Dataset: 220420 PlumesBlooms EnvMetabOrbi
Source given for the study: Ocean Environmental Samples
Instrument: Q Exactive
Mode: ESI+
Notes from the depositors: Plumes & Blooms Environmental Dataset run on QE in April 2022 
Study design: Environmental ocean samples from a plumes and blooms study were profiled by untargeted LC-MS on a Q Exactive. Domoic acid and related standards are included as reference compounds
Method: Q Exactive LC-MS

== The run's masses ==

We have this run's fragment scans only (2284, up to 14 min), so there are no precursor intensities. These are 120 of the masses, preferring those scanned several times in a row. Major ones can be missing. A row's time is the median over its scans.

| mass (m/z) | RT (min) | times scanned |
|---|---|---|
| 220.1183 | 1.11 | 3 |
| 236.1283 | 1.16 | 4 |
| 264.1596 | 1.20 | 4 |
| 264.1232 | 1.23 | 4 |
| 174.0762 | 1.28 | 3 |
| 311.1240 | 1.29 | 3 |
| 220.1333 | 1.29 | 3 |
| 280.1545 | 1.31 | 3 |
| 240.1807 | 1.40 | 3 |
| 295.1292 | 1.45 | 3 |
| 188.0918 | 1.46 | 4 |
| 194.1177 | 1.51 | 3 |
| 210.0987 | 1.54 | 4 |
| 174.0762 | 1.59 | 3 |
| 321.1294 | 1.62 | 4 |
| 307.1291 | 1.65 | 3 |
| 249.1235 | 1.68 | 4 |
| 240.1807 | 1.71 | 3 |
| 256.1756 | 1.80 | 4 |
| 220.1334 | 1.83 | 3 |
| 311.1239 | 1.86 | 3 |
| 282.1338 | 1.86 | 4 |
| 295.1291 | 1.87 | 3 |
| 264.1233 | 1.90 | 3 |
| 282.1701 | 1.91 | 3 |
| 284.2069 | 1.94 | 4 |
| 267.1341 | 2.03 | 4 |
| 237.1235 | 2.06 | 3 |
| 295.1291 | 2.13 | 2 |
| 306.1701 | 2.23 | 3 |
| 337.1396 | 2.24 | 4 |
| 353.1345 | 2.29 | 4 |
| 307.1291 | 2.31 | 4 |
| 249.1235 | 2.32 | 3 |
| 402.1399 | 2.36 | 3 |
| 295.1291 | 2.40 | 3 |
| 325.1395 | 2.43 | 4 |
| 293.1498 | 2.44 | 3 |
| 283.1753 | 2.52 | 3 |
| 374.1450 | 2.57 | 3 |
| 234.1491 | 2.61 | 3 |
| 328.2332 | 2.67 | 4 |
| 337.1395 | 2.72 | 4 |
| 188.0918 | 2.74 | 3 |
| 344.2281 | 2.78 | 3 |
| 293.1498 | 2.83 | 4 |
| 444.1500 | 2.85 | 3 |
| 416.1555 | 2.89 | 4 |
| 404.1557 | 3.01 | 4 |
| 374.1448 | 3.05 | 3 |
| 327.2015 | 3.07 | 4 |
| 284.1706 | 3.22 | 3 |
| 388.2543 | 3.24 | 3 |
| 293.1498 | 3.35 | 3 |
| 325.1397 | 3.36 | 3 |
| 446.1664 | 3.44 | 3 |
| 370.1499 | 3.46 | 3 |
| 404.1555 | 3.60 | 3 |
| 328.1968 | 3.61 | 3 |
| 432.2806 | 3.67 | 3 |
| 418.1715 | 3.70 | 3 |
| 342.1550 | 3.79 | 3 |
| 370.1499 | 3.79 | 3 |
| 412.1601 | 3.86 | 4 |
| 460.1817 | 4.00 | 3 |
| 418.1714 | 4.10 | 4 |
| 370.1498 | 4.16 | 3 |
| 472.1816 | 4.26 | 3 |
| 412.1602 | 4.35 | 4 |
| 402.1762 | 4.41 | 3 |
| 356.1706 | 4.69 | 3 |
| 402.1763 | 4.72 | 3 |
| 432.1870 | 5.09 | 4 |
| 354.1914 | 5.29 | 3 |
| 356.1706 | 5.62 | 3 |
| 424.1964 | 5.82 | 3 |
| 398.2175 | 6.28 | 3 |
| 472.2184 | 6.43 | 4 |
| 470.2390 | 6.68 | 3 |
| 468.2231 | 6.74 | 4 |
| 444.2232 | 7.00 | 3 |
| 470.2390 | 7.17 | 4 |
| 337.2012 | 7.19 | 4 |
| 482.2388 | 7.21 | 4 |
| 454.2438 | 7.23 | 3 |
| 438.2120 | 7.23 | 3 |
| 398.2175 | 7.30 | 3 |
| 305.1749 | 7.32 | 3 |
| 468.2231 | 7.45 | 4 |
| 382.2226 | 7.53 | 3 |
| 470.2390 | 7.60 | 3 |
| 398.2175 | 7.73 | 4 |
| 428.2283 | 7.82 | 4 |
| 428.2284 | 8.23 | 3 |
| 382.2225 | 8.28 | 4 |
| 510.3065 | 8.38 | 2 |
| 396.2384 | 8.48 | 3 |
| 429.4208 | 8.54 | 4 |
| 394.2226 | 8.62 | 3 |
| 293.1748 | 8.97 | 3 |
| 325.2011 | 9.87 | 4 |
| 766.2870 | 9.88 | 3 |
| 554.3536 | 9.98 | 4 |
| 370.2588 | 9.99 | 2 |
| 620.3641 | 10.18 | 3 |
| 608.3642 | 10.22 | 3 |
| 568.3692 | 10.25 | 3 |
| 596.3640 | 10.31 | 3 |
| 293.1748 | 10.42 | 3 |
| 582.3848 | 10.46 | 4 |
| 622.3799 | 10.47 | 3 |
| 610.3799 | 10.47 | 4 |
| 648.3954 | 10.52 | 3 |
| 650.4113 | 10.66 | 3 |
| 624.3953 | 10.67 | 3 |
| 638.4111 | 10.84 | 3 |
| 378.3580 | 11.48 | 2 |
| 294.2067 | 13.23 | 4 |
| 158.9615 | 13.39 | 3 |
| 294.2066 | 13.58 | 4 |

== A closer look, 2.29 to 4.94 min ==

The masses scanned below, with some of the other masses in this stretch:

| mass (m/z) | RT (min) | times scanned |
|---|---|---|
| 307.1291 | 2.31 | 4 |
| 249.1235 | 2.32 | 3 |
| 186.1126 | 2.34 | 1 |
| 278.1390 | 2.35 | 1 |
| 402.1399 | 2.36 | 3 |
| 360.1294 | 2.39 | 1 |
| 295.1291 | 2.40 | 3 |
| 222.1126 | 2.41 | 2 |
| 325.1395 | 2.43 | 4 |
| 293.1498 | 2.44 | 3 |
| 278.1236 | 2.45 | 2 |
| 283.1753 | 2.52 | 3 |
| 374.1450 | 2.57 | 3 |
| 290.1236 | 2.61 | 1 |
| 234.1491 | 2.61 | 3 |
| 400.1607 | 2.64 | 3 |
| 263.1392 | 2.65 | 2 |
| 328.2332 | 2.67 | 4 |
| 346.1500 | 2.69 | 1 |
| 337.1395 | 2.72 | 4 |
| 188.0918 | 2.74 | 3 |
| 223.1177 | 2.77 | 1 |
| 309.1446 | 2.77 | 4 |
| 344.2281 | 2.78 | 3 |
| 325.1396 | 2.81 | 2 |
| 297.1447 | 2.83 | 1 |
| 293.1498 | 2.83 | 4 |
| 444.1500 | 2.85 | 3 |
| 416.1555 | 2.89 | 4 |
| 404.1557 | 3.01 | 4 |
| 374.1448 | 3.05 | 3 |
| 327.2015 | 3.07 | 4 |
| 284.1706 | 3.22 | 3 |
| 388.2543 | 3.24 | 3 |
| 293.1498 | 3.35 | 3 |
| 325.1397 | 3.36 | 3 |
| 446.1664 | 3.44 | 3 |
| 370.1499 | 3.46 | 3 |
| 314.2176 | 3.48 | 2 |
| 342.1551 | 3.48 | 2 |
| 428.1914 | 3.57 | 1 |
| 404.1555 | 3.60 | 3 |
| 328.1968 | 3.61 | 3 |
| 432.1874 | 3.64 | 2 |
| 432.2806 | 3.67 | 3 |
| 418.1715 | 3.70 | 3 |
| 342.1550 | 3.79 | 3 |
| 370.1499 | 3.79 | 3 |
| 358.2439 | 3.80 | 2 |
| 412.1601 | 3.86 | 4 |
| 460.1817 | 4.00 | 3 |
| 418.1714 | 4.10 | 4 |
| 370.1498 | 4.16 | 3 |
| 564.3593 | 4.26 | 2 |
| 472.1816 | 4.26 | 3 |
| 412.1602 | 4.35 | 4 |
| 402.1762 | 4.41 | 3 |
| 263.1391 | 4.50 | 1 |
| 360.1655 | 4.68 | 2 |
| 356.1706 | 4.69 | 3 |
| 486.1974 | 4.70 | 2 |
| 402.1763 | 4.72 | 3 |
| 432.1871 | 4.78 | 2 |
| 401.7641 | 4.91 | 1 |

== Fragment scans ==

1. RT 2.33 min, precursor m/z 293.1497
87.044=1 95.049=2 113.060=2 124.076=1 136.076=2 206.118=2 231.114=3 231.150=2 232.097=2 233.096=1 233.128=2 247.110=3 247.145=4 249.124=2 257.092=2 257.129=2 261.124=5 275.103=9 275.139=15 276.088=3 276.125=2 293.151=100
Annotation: The ion is C15H21N2O4+.
Assigned peaks:
87.044 = C4H7O2+
95.049 = C6H7O+
113.060 = C6H9O2+
124.076 = C7H10NO+
136.076 = C8H10NO+
206.118 = C12H16NO2+ loss of C3H5NO2
231.114 = C13H15N2O2+ loss of C2H6O2
231.150 = C14H19N2O+ loss of CH2O3
232.097 = C13H14NO3+ loss of C2H7NO
233.128 = C13H17N2O2+ loss of C2H4O2
247.145 = C14H19N2O2+ loss of CH2O2
249.124 = C13H17N2O3+ loss of C2H4O
257.129 = C15H17N2O2+ loss of 2 H2O
261.124 = C14H17N2O3+ loss of CH4O
275.139 = C15H19N2O3+ loss of H2O
293.151 = C15H21N2O4+ (precursor)

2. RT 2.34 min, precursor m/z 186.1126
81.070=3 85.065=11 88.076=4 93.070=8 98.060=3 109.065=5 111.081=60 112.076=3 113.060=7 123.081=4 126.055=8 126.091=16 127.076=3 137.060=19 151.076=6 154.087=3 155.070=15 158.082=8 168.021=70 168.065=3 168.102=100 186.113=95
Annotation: The ion is C9H16NO3+.
Assigned peaks:
85.065 = C5H9O+
88.076 = C4H10NO+ loss of C5H6O2
93.070 = C7H9+ loss of C2H7NO3
109.065 = C7H9O+ loss of C2H7NO2
111.081 = C7H11O+ loss of C2H5NO2
113.060 = C6H9O2+ loss of C3H7NO
123.081 = C8H11O+ loss of CH5NO2
126.055 = C6H8NO2+ loss of C3H8O
126.091 = C7H12NO+ loss of C2H4O2
137.060 = C8H9O2+
151.076 = C9H11O2+ loss of H2O + NH3
155.070 = C8H11O3+ loss of CH5N
158.082 = C7H12NO3+ loss of C2H4
168.102 = C9H14NO2+ loss of H2O
186.113 = C9H16NO3+ (precursor)

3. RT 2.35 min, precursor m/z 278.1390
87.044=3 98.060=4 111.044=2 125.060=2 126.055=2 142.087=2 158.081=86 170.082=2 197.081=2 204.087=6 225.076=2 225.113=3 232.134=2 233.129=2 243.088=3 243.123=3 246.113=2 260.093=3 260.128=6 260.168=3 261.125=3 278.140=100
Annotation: The ion is C15H20NO4+.
Assigned peaks:
98.060 = C5H8NO+
158.081 = C7H12NO3+
260.128 = C15H18NO3+ loss of H2O
278.140 = C15H20NO4+ (precursor)

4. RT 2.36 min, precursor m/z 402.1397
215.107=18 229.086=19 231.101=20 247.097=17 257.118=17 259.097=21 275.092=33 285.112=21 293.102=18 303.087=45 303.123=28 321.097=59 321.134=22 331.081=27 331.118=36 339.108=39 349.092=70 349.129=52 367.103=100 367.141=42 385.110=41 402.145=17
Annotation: Ion C17H24NO10+, likely [M+NH4]+ of C17H20O10; structure open.
Assigned peaks:
215.107 = C14H15O2+
229.086 = C14H13O3+
231.101 = C14H15O3+
247.097 = C14H15O4+
257.118 = C16H17O3+
259.097 = C15H15O4+
275.092 = C15H15O5+
293.102 = C15H17O6+
303.087 = C16H15O6+
321.097 = C16H17O7+
331.081 = C17H15O7+
339.108 = C16H19O8+ loss of CH5NO2
349.092 = C17H17O8+ loss of 2 H2O + NH3
367.103 = C17H19O9+ loss of H2O + NH3

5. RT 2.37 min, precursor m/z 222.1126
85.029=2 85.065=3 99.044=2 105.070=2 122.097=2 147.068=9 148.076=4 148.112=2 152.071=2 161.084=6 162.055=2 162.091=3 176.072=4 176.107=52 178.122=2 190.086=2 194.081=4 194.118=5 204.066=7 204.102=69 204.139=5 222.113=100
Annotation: The ion is C12H16NO3+.
Assigned peaks:
85.065 = C5H9O+
147.068 = C9H9NO+•
148.076 = C9H10NO+ loss of C3H6O2
162.091 = C10H12NO+ loss of C2H4O2
176.072 = C10H10NO2+ loss of C2H6O
176.107 = C11H14NO+ loss of CH2O2
194.081 = C10H12NO3+ loss of C2H4
194.118 = C11H16NO2+ loss of CO
204.102 = C12H14NO2+ loss of H2O
222.113 = C12H16NO3+ (precursor)

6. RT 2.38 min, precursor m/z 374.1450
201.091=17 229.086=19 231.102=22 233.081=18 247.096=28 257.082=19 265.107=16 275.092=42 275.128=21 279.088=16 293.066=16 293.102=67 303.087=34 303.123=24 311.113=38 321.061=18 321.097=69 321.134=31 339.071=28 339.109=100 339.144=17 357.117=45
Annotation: Mass differences fit H2O + NH3 to 339.109. Tentative formulas, best first: C16H24NO9+, score 0.79. The first would be C16H20O9 as [M+NH4]+. Under C16H24NO9+: fragment formulas: 339.109 C16H19O8+, 321.097 C16H17O7+, 311.113 C15H19O7+, 303.087 C16H15O6+, 293.102 C15H17O6+, 293.066 C14H13O7+, 279.088 C14H15O6+, 275.092 C15H15O5+, 265.107 C14H17O5+, 257.082 C15H13O4+, 247.096 C14H15O4+, 233.081 C13H13O4+, 231.102 C14H15O3+, 229.086 C14H13O3+, 201.091 C13H13O2+. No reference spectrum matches.

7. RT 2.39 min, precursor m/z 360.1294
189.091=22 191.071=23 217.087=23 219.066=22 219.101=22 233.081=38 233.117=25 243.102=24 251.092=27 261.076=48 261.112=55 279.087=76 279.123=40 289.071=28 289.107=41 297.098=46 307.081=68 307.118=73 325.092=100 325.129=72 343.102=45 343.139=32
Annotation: Ion C15H22NO9+, likely [M+NH4]+ of C15H18O9; structure open.
Assigned peaks:
189.091 = C12H13O2+
191.071 = C11H11O3+
217.087 = C13H13O3+
219.066 = C12H11O4+
219.101 = C13H15O3+
233.081 = C13H13O4+
233.117 = C14H17O3+
251.092 = C13H15O5+
261.076 = C14H13O5+
279.087 = C14H15O6+
289.071 = C15H13O6+
297.098 = C14H17O7+ loss of CH5NO2
307.081 = C15H15O7+ loss of 2 H2O + NH3
325.092 = C15H17O8+ loss of H2O + NH3
343.102 = C15H19O9+ loss of NH3

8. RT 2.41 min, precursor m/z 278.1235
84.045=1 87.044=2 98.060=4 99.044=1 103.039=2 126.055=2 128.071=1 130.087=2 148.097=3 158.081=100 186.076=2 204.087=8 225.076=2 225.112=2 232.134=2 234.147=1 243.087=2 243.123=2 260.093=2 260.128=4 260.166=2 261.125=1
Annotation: Ion C11H20NO7+, likely [M+H]+ of C11H19NO7; structure open. Likely class: Carboxylic acids and derivatives.
Assigned peaks:
158.081 = C7H12NO3+
204.087 = C8H14NO5+ loss of C3H6O2

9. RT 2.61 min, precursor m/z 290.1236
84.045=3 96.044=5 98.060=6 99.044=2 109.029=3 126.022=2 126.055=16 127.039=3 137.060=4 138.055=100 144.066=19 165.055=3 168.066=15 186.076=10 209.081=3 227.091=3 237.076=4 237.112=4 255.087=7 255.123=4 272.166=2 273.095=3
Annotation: The ion is C12H20NO7+. Likely class: Organooxygen compounds.
Assigned peaks:
96.044 = C5H6NO+
98.060 = C5H8NO+
126.055 = C6H8NO2+
138.055 = C7H8NO2+
144.066 = C6H10NO3+
168.066 = C8H10NO3+
186.076 = C8H12NO4+
255.087 = C12H15O6+ loss of H2O + NH3

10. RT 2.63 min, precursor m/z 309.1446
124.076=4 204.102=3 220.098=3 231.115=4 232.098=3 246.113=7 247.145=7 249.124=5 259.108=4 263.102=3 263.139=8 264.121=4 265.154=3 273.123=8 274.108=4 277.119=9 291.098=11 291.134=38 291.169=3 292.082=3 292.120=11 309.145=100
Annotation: The ion is C15H21N2O5+.
Assigned peaks:
124.076 = C7H10NO+
204.102 = C12H14NO2+
220.098 = C12H14NO3+ loss of C3H7NO2
246.113 = C14H16NO3+ loss of CH5NO2
247.145 = C14H19N2O2+ loss of CH2O3
249.124 = C13H17N2O3+ loss of C2H4O2
259.108 = C14H15N2O3+
263.139 = C14H19N2O3+ loss of CH2O2
273.123 = C15H17N2O3+ loss of 2 H2O
274.108 = C15H16NO4+ loss of H2O + NH3
277.119 = C14H17N2O4+ loss of CH4O
291.134 = C15H19N2O4+ loss of H2O
309.145 = C15H21N2O5+ (precursor)

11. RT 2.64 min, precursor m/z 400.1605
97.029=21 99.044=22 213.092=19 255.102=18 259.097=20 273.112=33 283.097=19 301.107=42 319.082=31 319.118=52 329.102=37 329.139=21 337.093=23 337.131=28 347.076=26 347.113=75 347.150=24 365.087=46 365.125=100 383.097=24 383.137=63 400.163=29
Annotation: Ion C18H26NO9+, likely [M+NH4]+ of C18H22O9; structure open.
Assigned peaks:
97.029 = C5H5O2+
99.044 = C5H7O2+
213.092 = C14H13O2+
255.102 = C16H15O3+
259.097 = C15H15O4+
273.112 = C16H17O4+
283.097 = C17H15O4+
301.107 = C17H17O5+
319.082 = C16H15O7+
319.118 = C17H19O6+
329.102 = C18H17O6+
337.093 = C16H17O8+
347.113 = C18H19O7+ loss of 2 H2O + NH3
365.125 = C18H21O8+ loss of H2O + NH3
400.163 = C18H26NO9+ (precursor)

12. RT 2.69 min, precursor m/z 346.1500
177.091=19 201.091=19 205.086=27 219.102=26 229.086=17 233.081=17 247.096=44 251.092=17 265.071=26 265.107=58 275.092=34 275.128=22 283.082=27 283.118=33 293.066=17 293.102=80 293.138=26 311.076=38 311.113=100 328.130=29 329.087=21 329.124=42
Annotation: Ion C15H24NO8+, likely [M+NH4]+ of C15H20O8; structure open.
Assigned peaks:
177.091 = C11H13O2+
201.091 = C13H13O2+
205.086 = C12H13O3+
219.102 = C13H15O3+
229.086 = C14H13O3+
233.081 = C13H13O4+
247.096 = C14H15O4+
251.092 = C13H15O5+
265.071 = C13H13O6+
265.107 = C14H17O5+
275.092 = C15H15O5+
283.082 = C13H15O7+
283.118 = C14H19O6+ loss of CH5NO2
293.102 = C15H17O6+ loss of 2 H2O + NH3
311.113 = C15H19O7+ loss of H2O + NH3
329.124 = C15H21O8+ loss of NH3

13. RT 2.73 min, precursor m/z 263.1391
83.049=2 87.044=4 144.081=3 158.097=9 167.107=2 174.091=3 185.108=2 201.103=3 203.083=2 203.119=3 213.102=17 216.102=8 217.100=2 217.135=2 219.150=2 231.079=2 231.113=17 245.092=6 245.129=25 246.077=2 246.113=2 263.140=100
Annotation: The ion is C14H19N2O3+.
Assigned peaks:
83.049 = C5H7O+
87.044 = C4H7O2+
144.081 = C10H10N+
158.097 = C11H12N+
167.107 = C10H15O2+ loss of C4H4N2O
174.091 = C11H12NO+ loss of C3H7NO2
185.108 = C12H13N2+ loss of C2H6O3
201.103 = C12H13N2O+ loss of C2H6O2
203.119 = C12H15N2O+ loss of C2H4O2
213.102 = C13H13N2O+
216.102 = C13H14NO2+ loss of CH5NO
219.150 = C13H19N2O+ loss of CO2
231.113 = C13H15N2O2+ loss of CH4O
245.129 = C14H17N2O2+ loss of H2O
246.113 = C14H16NO3+ loss of NH3
263.140 = C14H19N2O3+ (precursor)

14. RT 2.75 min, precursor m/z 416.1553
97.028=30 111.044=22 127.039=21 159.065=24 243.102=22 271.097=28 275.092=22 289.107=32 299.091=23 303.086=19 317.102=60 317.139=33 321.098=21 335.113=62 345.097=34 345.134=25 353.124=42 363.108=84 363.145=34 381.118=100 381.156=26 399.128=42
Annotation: Ion C18H26NO10+, likely [M+NH4]+ of C18H22O10; structure open.
Assigned peaks:
97.028 = C5H5O2+
111.044 = C6H7O2+
127.039 = C6H7O3+
159.065 = C7H11O4+
243.102 = C15H15O3+
271.097 = C16H15O4+
275.092 = C15H15O5+
289.107 = C16H17O5+
299.091 = C17H15O5+
303.086 = C16H15O6+
317.102 = C17H17O6+
321.098 = C16H17O7+
335.113 = C17H19O7+
345.097 = C18H17O7+
353.124 = C17H21O8+ loss of CH5NO2
363.108 = C18H19O8+ loss of 2 H2O + NH3
381.118 = C18H21O9+ loss of H2O + NH3
399.128 = C18H23O10+ loss of NH3

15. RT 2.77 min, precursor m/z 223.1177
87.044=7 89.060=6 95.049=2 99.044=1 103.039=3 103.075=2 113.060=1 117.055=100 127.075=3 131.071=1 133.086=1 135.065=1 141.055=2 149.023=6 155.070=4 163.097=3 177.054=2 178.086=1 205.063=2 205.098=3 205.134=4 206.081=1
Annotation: Ion C9H19O6+, likely [M+H]+ of C9H18O6; structure open. Likely class: Carboxylic acids and derivatives.
Assigned peaks:
87.044 = C4H7O2+
89.060 = C4H9O2+
117.055 = C5H9O3+
Candidates for C9H18O6 [M+H]+, with the chance of each:
methyl 2-[2-[2-(2-hydroxyethoxy)ethoxy]ethoxy]acetate, COC(=O)COCCOCCOCCO: 22%
2-[2-(2-hydroxyethoxy)ethoxy]ethyl 2-methoxyacetate, COCC(=O)OCCOCCOCCO: 12%
none of these: 66%

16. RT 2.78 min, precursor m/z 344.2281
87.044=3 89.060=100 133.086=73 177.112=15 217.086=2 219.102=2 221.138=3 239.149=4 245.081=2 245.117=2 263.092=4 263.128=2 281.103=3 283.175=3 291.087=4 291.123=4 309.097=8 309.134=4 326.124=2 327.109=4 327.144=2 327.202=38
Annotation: [M+NH4]+ of C14H30O8: heptaethylene glycol, OCCOCCOCCOCCOCCOCCOCCO, or an isomer much like it.
Assigned peaks:
89.060 = C4H9O2+
133.086 = C6H13O3+
177.112 = C8H17O4+
327.202 = C14H31O8+ loss of NH3
Candidates for C14H30O8 [M+NH4]+, with the chance of each:
heptaethylene glycol, OCCOCCOCCOCCOCCOCCOCCO: 15%
none of these: 85%

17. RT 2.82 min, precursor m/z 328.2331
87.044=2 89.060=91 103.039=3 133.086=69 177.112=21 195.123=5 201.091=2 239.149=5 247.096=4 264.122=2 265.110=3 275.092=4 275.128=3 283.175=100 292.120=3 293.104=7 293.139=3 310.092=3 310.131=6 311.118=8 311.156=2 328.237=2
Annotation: Ion C14H34NO7+, likely [M+NH4]+ of C14H30O7; structure open. Likely class: Organooxygen compounds.
Assigned peaks:
89.060 = C4H9O2+
133.086 = C6H13O3+
177.112 = C8H17O4+
195.123 = C8H19O5+
239.149 = C10H23O6+ loss of C4H11NO
283.175 = C12H27O7+ loss of C2H7N
328.237 = C14H34NO7+ (precursor)

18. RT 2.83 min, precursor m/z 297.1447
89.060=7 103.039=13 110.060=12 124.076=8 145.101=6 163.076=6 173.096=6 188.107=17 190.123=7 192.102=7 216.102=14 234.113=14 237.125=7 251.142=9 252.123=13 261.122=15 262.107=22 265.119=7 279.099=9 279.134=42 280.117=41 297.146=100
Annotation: The ion is C14H21N2O5+.
Assigned peaks:
89.060 = C4H9O2+
103.039 = C4H7O3+
110.060 = C6H8NO+
124.076 = C7H10NO+
145.101 = C11H13+
163.076 = C10H11O2+
173.096 = C12H13O+
188.107 = C12H14NO+
190.123 = C12H16NO+
192.102 = C11H14NO2+
216.102 = C13H14NO2+
234.113 = C13H16NO3+ loss of CH5NO2
252.123 = C13H18NO4+ loss of CH3NO
262.107 = C14H16NO4+ loss of H2O + NH3
265.119 = C13H17N2O4+ loss of CH4O
279.134 = C14H19N2O4+ loss of H2O
280.117 = C14H18NO5+ loss of NH3
297.146 = C14H21N2O5+ (precursor)

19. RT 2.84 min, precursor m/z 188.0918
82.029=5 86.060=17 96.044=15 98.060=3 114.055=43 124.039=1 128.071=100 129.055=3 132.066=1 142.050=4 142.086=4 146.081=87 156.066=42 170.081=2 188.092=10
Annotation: The ion is C8H14NO4+.
Assigned peaks:
82.029 = C4H4NO+
86.060 = C4H8NO+
96.044 = C5H6NO+ loss of C3H8O3
114.055 = C5H8NO2+ loss of C3H6O2
128.071 = C6H10NO2+ loss of C2H4O2
142.050 = C6H8NO3+ loss of C2H6O
142.086 = C7H12NO2+ loss of CH2O2
146.081 = C6H12NO3+ loss of C2H2O
156.066 = C7H10NO3+ loss of CH4O
188.092 = C8H14NO4+ (precursor)

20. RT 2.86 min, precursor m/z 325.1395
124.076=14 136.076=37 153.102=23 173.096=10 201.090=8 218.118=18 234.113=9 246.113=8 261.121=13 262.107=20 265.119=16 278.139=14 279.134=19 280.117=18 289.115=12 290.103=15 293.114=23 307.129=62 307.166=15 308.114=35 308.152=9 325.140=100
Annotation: The ion is C15H21N2O6+.
Assigned peaks:
124.076 = C7H10NO+
136.076 = C8H10NO+
153.102 = C8H13N2O+
173.096 = C12H13O+
201.090 = C13H13O2+
218.118 = C13H16NO2+
234.113 = C13H16NO3+ loss of C2H5NO3
246.113 = C14H16NO3+ loss of CH5NO3
262.107 = C14H16NO4+ loss of CH5NO2
265.119 = C13H17N2O4+ loss of C2H4O2
279.134 = C14H19N2O4+ loss of CH2O2
280.117 = C14H18NO5+ loss of CH3NO
290.103 = C15H16NO5+ loss of H2O + NH3
293.114 = C14H17N2O5+ loss of CH4O
307.129 = C15H19N2O5+ loss of H2O
308.114 = C15H18NO6+ loss of NH3
325.140 = C15H21N2O6+ (precursor)

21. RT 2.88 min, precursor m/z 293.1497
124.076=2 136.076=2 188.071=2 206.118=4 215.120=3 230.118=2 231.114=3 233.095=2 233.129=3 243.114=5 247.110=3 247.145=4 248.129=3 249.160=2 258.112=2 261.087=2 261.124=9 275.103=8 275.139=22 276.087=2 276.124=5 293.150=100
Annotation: The ion is C15H21N2O4+.
Assigned peaks:
124.076 = C7H10NO+
136.076 = C8H10NO+
188.071 = C11H10NO2+
206.118 = C12H16NO2+ loss of C3H5NO2
230.118 = C14H16NO2+ loss of CH5NO2
233.129 = C13H17N2O2+ loss of C2H4O2
243.114 = C14H15N2O2+
247.145 = C14H19N2O2+ loss of CH2O2
248.129 = C14H18NO3+ loss of CH3NO
249.160 = C14H21N2O2+ loss of CO2
261.124 = C14H17N2O3+ loss of CH4O
275.139 = C15H19N2O3+ loss of H2O
276.124 = C15H18NO4+ loss of NH3
293.150 = C15H21N2O4+ (precursor)

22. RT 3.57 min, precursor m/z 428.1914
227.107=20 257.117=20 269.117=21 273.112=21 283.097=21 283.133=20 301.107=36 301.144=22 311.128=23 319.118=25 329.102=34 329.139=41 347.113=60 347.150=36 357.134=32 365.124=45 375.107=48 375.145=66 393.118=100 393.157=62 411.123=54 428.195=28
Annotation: Ion C20H30NO9+, likely [M+NH4]+ of C20H26O9; structure open.
Assigned peaks:
227.107 = C15H15O2+
269.117 = C17H17O3+
283.097 = C17H15O4+
283.133 = C18H19O3+
301.107 = C17H17O5+
301.144 = C18H21O4+
311.128 = C19H19O4+
319.118 = C17H19O6+
329.102 = C18H17O6+
329.139 = C19H21O5+
347.113 = C18H19O7+
347.150 = C19H23O6+
357.134 = C20H21O6+
365.124 = C18H21O8+
375.145 = C20H23O7+ loss of 2 H2O + NH3
428.195 = C20H30NO9+ (precursor)

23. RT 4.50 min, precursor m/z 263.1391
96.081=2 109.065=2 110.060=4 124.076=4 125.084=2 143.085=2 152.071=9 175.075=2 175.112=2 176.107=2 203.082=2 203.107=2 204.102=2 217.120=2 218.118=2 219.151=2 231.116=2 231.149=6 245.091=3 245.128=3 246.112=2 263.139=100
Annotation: The ion is C14H19N2O3+. This scan alone may not settle the call.
Assigned peaks:
96.081 = C6H10N+
109.065 = C7H9O+
110.060 = C6H8NO+
124.076 = C7H10NO+
143.085 = C11H11+
152.071 = C8H10NO2+
175.075 = C11H11O2+ loss of C3H8N2O
175.112 = C12H15O+ loss of C2H4N2O2
176.107 = C11H14NO+ loss of C3H5NO2
203.082 = C11H11N2O2+ loss of C3H8O
203.107 = C13H15O2+ loss of CH4N2O
204.102 = C12H14NO2+ loss of C2H5NO
218.118 = C13H16NO2+ loss of CH3NO
245.128 = C14H17N2O2+ loss of H2O
246.112 = C14H16NO3+ loss of NH3
263.139 = C14H19N2O3+ (precursor)

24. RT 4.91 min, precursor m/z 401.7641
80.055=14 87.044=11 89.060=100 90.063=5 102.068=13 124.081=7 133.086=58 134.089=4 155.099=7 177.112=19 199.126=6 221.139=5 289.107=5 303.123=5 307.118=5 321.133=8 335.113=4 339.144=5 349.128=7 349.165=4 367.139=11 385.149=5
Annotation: Low-mass fragments fit 133.086 C6H13O3+, 89.060 C4H9O2+, 87.044 C4H7O2+. Commonly read as 133.086 (polyethylene glycol unit), 89.060 (polyethylene glycol unit), though other structures fit. Formula: undetermined. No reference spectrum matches.

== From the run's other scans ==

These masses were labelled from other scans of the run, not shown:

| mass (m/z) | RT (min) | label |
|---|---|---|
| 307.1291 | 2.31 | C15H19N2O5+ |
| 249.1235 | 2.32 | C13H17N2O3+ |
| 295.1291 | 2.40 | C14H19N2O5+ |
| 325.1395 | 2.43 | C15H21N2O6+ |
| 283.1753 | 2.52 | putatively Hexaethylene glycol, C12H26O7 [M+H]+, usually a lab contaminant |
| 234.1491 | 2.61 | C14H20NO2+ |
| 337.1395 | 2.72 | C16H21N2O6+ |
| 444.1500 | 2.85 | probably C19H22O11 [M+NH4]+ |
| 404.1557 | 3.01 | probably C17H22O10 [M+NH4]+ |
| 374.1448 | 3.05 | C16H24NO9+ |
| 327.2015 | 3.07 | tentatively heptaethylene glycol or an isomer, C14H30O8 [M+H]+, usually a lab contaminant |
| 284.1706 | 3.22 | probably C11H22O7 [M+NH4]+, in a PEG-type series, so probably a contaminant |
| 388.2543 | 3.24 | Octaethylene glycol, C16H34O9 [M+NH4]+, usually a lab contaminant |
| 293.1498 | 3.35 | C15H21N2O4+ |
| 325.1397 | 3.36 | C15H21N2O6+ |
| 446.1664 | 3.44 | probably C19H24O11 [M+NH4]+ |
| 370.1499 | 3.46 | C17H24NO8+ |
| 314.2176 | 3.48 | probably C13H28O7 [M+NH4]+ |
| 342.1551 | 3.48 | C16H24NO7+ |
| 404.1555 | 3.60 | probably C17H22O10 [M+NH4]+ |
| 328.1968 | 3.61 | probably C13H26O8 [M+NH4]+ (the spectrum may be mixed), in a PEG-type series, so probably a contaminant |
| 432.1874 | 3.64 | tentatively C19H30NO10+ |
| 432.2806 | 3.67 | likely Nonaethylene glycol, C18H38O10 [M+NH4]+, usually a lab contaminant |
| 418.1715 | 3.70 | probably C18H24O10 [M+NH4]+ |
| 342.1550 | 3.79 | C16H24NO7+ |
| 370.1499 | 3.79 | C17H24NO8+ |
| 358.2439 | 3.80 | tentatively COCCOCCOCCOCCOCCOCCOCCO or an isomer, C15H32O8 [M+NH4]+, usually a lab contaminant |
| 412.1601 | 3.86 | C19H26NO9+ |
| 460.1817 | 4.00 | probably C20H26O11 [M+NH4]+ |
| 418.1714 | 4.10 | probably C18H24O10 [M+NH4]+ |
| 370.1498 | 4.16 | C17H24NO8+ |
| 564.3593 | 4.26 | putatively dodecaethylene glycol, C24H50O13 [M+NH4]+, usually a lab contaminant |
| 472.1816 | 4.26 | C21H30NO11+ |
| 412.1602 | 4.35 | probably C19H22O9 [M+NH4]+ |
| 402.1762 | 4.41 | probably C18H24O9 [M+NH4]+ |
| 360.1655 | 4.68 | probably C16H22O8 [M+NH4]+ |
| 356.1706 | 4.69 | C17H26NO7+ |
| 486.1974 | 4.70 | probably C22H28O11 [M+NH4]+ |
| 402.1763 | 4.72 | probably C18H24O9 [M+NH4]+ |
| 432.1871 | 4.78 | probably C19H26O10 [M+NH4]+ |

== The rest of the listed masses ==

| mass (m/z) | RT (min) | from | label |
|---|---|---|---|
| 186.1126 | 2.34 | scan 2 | C9H16NO3+ |
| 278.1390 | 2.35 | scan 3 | C15H20NO4+ |
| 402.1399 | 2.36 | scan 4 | probably C17H20O10 [M+NH4]+ |
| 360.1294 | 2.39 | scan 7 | probably C15H18O9 [M+NH4]+ |
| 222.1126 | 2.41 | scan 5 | C12H16NO3+ |
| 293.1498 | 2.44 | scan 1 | C15H21N2O4+ |
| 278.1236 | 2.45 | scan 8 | probably C11H19NO7 [M+H]+ |
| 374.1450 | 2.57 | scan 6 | unlabelled |
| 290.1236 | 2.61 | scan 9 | C12H20NO7+ |
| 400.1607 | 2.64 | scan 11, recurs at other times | probably C18H22O9 [M+NH4]+ (perhaps background, or a peak's tail) |
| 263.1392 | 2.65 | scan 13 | C14H19N2O3+ |
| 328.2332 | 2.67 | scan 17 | probably C14H30O7 [M+NH4]+ |
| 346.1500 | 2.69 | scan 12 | probably C15H20O8 [M+NH4]+ |
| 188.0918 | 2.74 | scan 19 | C8H14NO4+ |
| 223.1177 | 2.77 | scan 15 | probably C9H18O6 [M+H]+ |
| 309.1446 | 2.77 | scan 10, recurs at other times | C15H21N2O5+ (perhaps background, or a peak's tail) |
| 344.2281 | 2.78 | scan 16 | heptaethylene glycol or an isomer, C14H30O8 [M+NH4]+, usually a lab contaminant |
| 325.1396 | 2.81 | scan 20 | C15H21N2O6+ |
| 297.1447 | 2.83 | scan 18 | C14H21N2O5+ |
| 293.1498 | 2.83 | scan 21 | C15H21N2O4+ |
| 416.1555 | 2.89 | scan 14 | probably C18H22O10 [M+NH4]+ |
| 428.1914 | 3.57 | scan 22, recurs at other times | probably C20H26O9 [M+NH4]+ (perhaps background, or a peak's tail) |
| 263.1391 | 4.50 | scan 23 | probably C14H19N2O3+ |
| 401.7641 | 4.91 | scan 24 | unlabelled |